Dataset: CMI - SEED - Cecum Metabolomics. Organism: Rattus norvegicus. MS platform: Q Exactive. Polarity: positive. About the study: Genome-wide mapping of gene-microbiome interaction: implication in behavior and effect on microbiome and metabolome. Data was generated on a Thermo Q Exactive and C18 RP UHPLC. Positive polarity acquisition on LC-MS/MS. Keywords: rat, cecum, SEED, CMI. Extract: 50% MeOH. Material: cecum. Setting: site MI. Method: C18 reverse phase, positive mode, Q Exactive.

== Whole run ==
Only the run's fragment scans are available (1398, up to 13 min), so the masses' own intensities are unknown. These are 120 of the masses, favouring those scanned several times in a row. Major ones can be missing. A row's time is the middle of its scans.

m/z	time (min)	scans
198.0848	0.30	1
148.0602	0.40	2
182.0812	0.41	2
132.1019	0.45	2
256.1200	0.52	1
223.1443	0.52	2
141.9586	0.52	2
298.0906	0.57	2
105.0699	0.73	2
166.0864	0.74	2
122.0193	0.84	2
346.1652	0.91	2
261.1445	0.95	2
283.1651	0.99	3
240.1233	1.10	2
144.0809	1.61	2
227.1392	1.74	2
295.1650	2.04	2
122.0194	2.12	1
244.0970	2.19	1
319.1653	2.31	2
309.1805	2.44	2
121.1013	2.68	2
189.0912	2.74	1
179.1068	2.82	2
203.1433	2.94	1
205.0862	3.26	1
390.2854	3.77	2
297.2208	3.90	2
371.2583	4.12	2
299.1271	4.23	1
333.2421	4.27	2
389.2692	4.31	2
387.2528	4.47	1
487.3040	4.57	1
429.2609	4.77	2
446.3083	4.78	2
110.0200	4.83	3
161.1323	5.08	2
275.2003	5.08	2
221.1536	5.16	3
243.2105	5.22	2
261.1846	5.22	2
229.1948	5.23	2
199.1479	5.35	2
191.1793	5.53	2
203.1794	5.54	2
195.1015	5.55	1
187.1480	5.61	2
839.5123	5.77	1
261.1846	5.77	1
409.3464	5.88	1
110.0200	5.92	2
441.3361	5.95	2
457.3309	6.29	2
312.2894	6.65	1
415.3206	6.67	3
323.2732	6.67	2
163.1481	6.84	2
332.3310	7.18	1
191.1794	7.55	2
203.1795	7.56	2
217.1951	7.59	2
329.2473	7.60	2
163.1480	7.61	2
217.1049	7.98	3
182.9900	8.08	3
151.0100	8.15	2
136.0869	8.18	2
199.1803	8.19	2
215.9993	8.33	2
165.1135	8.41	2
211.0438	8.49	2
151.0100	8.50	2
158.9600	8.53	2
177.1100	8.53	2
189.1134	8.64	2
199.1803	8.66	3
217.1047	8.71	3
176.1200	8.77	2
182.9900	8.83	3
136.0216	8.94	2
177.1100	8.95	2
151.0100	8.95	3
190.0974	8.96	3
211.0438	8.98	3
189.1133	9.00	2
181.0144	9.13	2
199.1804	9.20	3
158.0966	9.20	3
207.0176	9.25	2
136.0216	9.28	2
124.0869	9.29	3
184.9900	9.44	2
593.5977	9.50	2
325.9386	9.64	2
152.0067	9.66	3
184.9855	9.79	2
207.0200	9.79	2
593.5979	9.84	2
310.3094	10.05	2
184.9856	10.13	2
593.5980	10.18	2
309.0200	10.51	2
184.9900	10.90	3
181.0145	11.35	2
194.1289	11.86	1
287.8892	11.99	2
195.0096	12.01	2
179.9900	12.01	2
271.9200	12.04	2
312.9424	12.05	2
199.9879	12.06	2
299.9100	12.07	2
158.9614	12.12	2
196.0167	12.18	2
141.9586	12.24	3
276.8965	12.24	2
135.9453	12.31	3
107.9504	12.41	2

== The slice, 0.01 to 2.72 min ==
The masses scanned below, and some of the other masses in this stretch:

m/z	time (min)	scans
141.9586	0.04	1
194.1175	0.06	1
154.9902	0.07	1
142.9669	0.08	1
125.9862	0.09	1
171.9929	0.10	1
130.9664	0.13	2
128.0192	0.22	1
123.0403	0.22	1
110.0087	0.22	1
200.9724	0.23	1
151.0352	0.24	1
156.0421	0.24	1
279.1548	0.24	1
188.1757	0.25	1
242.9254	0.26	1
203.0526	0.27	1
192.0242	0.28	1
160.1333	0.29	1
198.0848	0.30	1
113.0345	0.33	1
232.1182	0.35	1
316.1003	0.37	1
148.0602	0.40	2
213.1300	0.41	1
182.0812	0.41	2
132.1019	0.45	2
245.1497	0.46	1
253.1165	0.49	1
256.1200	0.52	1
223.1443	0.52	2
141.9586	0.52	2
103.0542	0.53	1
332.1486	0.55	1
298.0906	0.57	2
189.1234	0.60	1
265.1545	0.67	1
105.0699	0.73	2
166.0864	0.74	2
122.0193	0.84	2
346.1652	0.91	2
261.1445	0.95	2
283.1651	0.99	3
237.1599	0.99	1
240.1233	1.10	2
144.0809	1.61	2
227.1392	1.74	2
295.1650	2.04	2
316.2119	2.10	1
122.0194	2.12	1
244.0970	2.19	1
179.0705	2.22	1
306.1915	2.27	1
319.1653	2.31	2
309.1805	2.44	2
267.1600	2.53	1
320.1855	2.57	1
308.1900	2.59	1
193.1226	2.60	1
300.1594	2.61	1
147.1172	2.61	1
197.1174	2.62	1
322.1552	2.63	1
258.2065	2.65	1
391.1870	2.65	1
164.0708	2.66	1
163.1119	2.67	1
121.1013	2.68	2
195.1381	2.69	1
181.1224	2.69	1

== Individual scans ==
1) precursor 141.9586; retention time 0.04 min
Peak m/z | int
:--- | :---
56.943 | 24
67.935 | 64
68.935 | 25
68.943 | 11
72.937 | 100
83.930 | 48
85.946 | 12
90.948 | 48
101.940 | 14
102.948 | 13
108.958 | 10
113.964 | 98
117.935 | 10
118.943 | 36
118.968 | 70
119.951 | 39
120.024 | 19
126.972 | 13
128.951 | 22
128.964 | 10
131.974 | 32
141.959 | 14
Likely inorganic or metal-containing ion.

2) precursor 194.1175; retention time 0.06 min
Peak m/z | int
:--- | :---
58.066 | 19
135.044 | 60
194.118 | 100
Tentatively (4-carboxyphenyl)methyl-trimethylazanium, C[N+](C)(C)Cc1ccc(C(=O)O)cc1 (C11H16NO2, [M]+).
Peak assignments: 58.066: C3H8N+ (loss of C8H8O2) | 135.044: C8H7O2+ (loss of C3H9N) | 194.118: C11H16NO2+ precursor
Candidates for C11H16NO2 [M]+, with the chance of each: (4-carboxyphenyl)methyl-trimethylazanium, C[N+](C)(C)Cc1ccc(C(=O)O)cc1: 58% | (3-carboxyphenyl)methyl-trimethylazanium, C[N+](C)(C)Cc1cccc(C(=O)O)c1: 6% | not listed: 36%

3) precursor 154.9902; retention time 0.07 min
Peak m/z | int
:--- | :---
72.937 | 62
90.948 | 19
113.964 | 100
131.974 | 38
Likely inorganic or metal-containing ion.

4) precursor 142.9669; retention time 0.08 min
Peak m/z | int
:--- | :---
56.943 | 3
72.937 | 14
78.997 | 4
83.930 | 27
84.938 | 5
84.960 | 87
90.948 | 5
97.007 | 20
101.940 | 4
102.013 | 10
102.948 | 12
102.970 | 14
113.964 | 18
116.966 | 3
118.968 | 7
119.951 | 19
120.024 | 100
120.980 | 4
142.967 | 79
Likely inorganic or metal-containing ion.

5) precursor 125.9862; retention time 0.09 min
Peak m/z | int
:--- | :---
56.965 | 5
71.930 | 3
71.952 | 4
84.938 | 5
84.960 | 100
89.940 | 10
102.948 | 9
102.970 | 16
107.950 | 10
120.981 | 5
Likely inorganic or metal-containing ion.

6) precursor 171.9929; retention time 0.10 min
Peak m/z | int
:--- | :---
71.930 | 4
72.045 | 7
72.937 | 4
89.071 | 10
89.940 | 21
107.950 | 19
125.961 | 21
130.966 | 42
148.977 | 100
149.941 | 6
Likely inorganic or metal-containing ion.

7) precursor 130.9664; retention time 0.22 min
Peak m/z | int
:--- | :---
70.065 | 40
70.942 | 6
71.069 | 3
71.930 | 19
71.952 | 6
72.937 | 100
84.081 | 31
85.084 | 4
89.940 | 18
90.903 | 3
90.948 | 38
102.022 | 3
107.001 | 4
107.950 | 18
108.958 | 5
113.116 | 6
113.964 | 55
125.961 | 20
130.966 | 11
Probably not a sample metabolite as such: iron adduct ion, FeC2H5NO2+.

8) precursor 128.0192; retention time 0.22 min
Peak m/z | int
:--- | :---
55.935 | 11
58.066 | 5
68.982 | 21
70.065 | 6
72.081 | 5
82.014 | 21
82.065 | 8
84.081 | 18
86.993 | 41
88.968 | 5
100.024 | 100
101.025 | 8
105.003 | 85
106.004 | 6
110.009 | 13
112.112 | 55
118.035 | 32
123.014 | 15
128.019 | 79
Probably not a sample metabolite as such: magnesium adduct ion, MgC3H6NO3+.

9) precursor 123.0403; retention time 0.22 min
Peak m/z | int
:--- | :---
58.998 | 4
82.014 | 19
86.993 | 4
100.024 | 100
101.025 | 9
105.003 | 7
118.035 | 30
Probably not a sample metabolite as such: magnesium adduct ion, MgC4H7N2O+.

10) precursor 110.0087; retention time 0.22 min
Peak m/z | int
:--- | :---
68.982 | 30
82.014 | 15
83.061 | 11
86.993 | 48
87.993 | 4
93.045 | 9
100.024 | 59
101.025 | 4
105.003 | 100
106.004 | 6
Probably not a sample metabolite as such: magnesium adduct ion, MgC3H4NO2+.

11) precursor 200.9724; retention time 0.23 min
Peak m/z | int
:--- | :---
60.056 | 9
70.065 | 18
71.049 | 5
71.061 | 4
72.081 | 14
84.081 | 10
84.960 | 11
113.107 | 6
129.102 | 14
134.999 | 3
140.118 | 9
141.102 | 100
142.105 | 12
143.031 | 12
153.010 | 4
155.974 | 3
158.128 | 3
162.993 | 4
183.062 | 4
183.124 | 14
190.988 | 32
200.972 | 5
Ion formula probably C7H2N2NaO2S+. This ion alone may not settle the call. Much of the strong signal is not assigned to this ion.

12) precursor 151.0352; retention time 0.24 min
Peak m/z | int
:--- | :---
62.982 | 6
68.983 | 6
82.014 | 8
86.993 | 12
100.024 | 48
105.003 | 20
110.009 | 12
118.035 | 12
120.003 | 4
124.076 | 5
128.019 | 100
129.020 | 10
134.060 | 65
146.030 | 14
Probably not a sample metabolite as such: magnesium adduct ion, MgC5H7N2O2+.

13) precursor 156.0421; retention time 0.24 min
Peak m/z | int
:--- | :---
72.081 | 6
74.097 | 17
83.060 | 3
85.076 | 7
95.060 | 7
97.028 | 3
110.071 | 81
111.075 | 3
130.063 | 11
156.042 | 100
Likely inorganic or metal-containing ion. This scan alone may not settle the call.

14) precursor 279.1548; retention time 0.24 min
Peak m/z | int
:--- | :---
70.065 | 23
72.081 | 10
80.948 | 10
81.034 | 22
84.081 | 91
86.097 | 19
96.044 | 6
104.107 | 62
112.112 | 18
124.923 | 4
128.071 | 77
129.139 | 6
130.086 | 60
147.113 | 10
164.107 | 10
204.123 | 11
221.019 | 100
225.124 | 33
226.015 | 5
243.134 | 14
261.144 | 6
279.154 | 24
Likely formula C11H22N2O6 ([M+H]+, ion C11H23N2O6+). Class: Carboxylic acids and derivatives. This scan alone may not settle the call.
Peak assignments: 70.065: C4H8N+ | 72.081: C4H10N+ | 81.034: C5H5O+ | 84.081: C5H10N+ (loss of C6H13NO6) | 86.097: C5H12N+ (loss of C6H11NO6) | 96.044: C5H6NO+ | 104.107: C5H14NO+ (loss of C6H9NO5) | 112.112: C7H14N+ (loss of C4H9NO6) | 128.071: C6H10NO2+ (loss of C5H13NO4) | 129.139: C7H17N2+ (loss of C4H6O6) | 130.086: C6H12NO2+ (loss of C5H11NO4) | 147.113: C6H15N2O2+ (loss of C5H8O4) | 164.107: C10H14NO+ | 204.123: C9H18NO4+ (loss of C2H5NO2) | 225.124: C11H17N2O3+ (loss of 3 H2O) | 243.134: C11H19N2O4+ (loss of 2 H2O) | 261.144: C11H21N2O5+ (loss of H2O) | 279.154: C11H23N2O6+ precursor
Candidates for C11H22N2O6 [M+H]+, with the chance of each: NC(CCCCNCC(=O)C(O)C(O)CO)C(=O)O: 36% | NC(CCCCNCC1(O)OCC(O)C1O)C(=O)O: 21% | not listed: 43%

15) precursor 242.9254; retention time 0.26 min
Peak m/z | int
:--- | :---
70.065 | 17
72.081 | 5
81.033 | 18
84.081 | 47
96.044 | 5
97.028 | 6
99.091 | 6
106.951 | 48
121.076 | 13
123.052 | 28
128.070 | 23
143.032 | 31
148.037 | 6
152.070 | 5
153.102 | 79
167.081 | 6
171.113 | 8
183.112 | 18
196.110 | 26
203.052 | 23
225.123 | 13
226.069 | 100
Probably not a sample metabolite as such: salt cluster ion, C3HO4F3Na2K+. This scan alone may not settle the call.

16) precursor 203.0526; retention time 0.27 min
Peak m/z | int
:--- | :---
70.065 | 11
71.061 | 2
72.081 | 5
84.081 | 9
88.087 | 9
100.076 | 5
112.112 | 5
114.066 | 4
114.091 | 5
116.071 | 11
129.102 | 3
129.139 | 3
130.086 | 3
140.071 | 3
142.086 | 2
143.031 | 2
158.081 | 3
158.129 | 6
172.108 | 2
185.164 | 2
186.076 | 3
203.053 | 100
Mass differences fit C2H4O2 to 143.031. Low-mass fragments fit 71.061 C3H7N2+. No formula scored well. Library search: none.

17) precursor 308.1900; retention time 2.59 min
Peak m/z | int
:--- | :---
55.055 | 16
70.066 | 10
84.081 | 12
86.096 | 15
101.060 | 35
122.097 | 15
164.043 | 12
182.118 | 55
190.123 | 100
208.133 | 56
Low-mass fragments fit 122.097 C8H12N+, 101.060 C5H9O2+, 86.096 C5H12N+, 84.081 C5H10N+, 70.066 C4H8N+, 55.055 C4H7+. No formula scored well. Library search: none.

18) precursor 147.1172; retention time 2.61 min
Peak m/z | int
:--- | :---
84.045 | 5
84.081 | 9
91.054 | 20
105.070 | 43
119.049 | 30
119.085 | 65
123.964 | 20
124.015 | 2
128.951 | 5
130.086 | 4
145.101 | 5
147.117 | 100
Mass differences fit C2H4 to 119.085, C3H6 to 105.070, C4H8 to 91.054. Low-mass fragments fit 145.101 C11H13+, 119.085 C9H11+, 105.070 C8H9+, 91.054 C7H7+. Commonly read as 91.054 (benzyl or tropylium), though other structures fit. No formula scored well. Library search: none.

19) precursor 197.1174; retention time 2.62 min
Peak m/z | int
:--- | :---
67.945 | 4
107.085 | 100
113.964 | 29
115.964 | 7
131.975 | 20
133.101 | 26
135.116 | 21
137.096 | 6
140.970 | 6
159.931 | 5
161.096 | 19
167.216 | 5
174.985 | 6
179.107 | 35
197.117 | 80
[M+H]+ of C11H16O3, probably Loliolide, CC1(C)CC(O)CC2(C)OC(=O)C=C12.
Peak assignments: 107.085: C8H11+ (loss of C3H6O3) | 133.101: C10H13+ (loss of CH2O2 + H2O) | 135.116: C10H15+ (loss of CH2O3) | 137.096: C9H13O+ (loss of C2H4O2) | 161.096: C11H13O+ (loss of 2 H2O) | 179.107: C11H15O2+ (loss of H2O) | 197.117: C11H17O3+ precursor
Candidates for C11H16O3 [M+H]+, with the chance of each: Loliolide, CC1(C)CC(O)CC2(C)OC(=O)C=C12: 88% | not listed: 12%

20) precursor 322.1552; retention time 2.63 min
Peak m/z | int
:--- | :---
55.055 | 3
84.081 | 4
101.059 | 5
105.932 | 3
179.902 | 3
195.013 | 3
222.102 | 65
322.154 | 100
Candidate ion formulas, none certain: C19H20N3O2+ 0.80. If right, neutral C19H19N3O2, [M+H]+. Assuming C19H20N3O2+: peaks explained: 222.102 C14H12N3+, 101.059 C5H9O2+, 84.081 C5H10N+, 55.055 C4H7+. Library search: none.

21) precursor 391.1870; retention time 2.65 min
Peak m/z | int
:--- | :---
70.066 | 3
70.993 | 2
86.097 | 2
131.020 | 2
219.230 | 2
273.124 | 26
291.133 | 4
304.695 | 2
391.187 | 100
Ion formula probably C20H27N2O6+. This scan alone may not settle the call.
Peak assignments: 70.066: C4H8N+ | 86.097: C5H12N+ | 273.124: C15H17N2O3+ (loss of C5H10O3) | 291.133: C15H19N2O4+ (loss of C5H8O2) | 391.187: C20H27N2O6+ precursor

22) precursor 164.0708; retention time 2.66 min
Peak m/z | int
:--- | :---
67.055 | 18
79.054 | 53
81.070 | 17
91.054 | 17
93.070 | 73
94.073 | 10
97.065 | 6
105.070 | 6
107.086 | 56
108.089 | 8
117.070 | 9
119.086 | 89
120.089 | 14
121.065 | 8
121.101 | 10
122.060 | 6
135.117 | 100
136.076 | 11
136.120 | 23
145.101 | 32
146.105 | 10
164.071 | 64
Ion formula probably C9H10NO2+. This ion alone may not settle the call.

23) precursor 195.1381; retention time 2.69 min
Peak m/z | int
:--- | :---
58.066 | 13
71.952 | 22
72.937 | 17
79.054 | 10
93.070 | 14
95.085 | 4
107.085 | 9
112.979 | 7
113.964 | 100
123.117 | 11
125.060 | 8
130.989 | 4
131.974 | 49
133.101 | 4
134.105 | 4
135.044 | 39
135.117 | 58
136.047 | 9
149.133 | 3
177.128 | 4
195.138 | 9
Likely formula C12H18O2 ([M+H]+, ion C12H19O2+). Much of the strong signal is not assigned to this ion.

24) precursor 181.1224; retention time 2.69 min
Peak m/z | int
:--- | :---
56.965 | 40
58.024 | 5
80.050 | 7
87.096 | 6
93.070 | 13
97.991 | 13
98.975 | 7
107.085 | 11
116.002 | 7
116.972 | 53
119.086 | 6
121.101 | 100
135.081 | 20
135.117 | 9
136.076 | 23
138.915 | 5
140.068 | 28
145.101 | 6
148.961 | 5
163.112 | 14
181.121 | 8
Likely formula C11H16O2 ([M+H]+, ion C11H17O2+).
Peak assignments: 93.070: C7H9+ (loss of C4H8O2) | 107.085: C8H11+ (loss of C3H6O2) | 119.086: C9H11+ (loss of C2H6O2) | 121.101: C9H13+ (loss of C2H4O2) | 135.081: C9H11O+ (loss of C2H6O) | 135.117: C10H15+ (loss of CH2O2) | 145.101: C11H13+ (loss of 2 H2O) | 163.112: C11H15O+ (loss of H2O) | 181.121: C11H17O2+ precursor
Candidates for C11H16O2 [M+H]+, with the chance of each: Dihydroactinidiolide, CC1(C)CCCC2(C)OC(=O)C=C12: 29% | 5,6,7a-trimethyl-3,3a,4,7-tetrahydro-1-benzofuran-2-one, CC1=C(C)CC2(C)OC(=O)CC2C1: 8% | O=C1CC2CCCC3CCCC32O1: 5% | 6,6,8-trimethyl-2-oxabicyclo[3.3.1]non-7-en-3-one, CC1=CC(C)(C)C2CC(=O)OC1C2: 4% | 7-oxatricyclo[4.3.3.01,6]dodecan-8-one, O=C1CC23CCCCC2(CCC3)O1: 3% | not listed: 51%

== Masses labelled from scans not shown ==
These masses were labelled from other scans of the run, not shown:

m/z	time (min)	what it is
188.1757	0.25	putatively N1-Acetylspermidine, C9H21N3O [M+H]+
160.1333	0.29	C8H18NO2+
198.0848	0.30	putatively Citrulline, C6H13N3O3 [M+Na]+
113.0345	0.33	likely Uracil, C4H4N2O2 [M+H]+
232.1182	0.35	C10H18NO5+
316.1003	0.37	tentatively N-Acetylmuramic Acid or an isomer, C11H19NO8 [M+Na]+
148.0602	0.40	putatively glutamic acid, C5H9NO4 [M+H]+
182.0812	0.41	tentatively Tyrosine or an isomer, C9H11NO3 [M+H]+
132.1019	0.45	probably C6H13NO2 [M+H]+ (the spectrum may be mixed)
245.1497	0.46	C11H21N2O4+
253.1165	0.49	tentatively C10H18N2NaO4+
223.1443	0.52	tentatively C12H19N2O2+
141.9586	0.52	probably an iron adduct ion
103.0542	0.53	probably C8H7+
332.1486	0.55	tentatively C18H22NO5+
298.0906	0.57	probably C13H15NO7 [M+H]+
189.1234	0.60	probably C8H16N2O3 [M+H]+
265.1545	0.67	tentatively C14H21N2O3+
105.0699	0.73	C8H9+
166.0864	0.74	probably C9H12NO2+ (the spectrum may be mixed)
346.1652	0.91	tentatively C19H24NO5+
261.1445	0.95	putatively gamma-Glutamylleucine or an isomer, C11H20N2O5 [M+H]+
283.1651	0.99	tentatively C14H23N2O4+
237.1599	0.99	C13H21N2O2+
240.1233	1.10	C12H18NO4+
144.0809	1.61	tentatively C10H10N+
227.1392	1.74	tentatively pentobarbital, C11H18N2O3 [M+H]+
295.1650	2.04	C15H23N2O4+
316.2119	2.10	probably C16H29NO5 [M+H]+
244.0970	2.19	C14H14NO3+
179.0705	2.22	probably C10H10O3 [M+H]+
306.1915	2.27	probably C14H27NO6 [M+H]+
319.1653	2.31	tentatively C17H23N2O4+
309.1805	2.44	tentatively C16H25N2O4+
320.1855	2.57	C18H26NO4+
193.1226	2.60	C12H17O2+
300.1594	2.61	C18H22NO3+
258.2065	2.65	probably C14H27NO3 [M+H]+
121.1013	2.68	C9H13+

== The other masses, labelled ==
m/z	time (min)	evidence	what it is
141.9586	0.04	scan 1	probably an inorganic or metal-containing ion
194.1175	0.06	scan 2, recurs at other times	tentatively (4-carboxyphenyl)methyl-trimethylazanium, C11H16NO2 [M]+, usually a lab contaminant (perhaps background, or a peak's tail)
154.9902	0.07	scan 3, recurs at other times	probably an inorganic or metal-containing ion (perhaps background, or a peak's tail)
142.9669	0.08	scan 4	probably an inorganic or metal-containing ion
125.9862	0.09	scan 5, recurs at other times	probably an inorganic or metal-containing ion (perhaps background, or a peak's tail)
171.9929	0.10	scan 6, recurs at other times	probably an inorganic or metal-containing ion (perhaps background, or a peak's tail)
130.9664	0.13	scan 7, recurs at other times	probably an iron adduct ion (perhaps background, or a peak's tail)
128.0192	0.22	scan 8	probably a magnesium adduct ion
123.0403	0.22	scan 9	probably a magnesium adduct ion
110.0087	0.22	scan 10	probably a magnesium adduct ion
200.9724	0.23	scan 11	tentatively C7H2N2NaO2S+ (the spectrum may be mixed)
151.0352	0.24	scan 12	probably a magnesium adduct ion
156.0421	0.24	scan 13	probably an inorganic or metal-containing ion
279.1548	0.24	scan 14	probably C11H22N2O6 [M+H]+
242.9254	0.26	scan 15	probably a salt cluster ion
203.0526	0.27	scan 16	not assigned
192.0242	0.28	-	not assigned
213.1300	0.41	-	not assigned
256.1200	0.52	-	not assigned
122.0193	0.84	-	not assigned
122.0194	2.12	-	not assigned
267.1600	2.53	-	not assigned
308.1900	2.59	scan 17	not assigned
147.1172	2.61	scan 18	not assigned
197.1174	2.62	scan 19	likely Loliolide, C11H16O3 [M+H]+
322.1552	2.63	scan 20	not assigned
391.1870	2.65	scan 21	tentatively C20H27N2O6+
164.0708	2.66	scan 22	tentatively C9H10NO2+
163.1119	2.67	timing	probably [M+H-H2O]+ of the molecule that gives 181.1224 (C11H16O2)
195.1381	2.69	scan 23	probably C12H18O2 [M+H]+ (the spectrum may be mixed)
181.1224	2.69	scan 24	probably C11H16O2 [M+H]+

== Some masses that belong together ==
- At 2.69 min, 2 masses probably come from one molecule, C11H16O2: 181.1224 [M+H]+ and 163.1119 [M+H-H2O]+.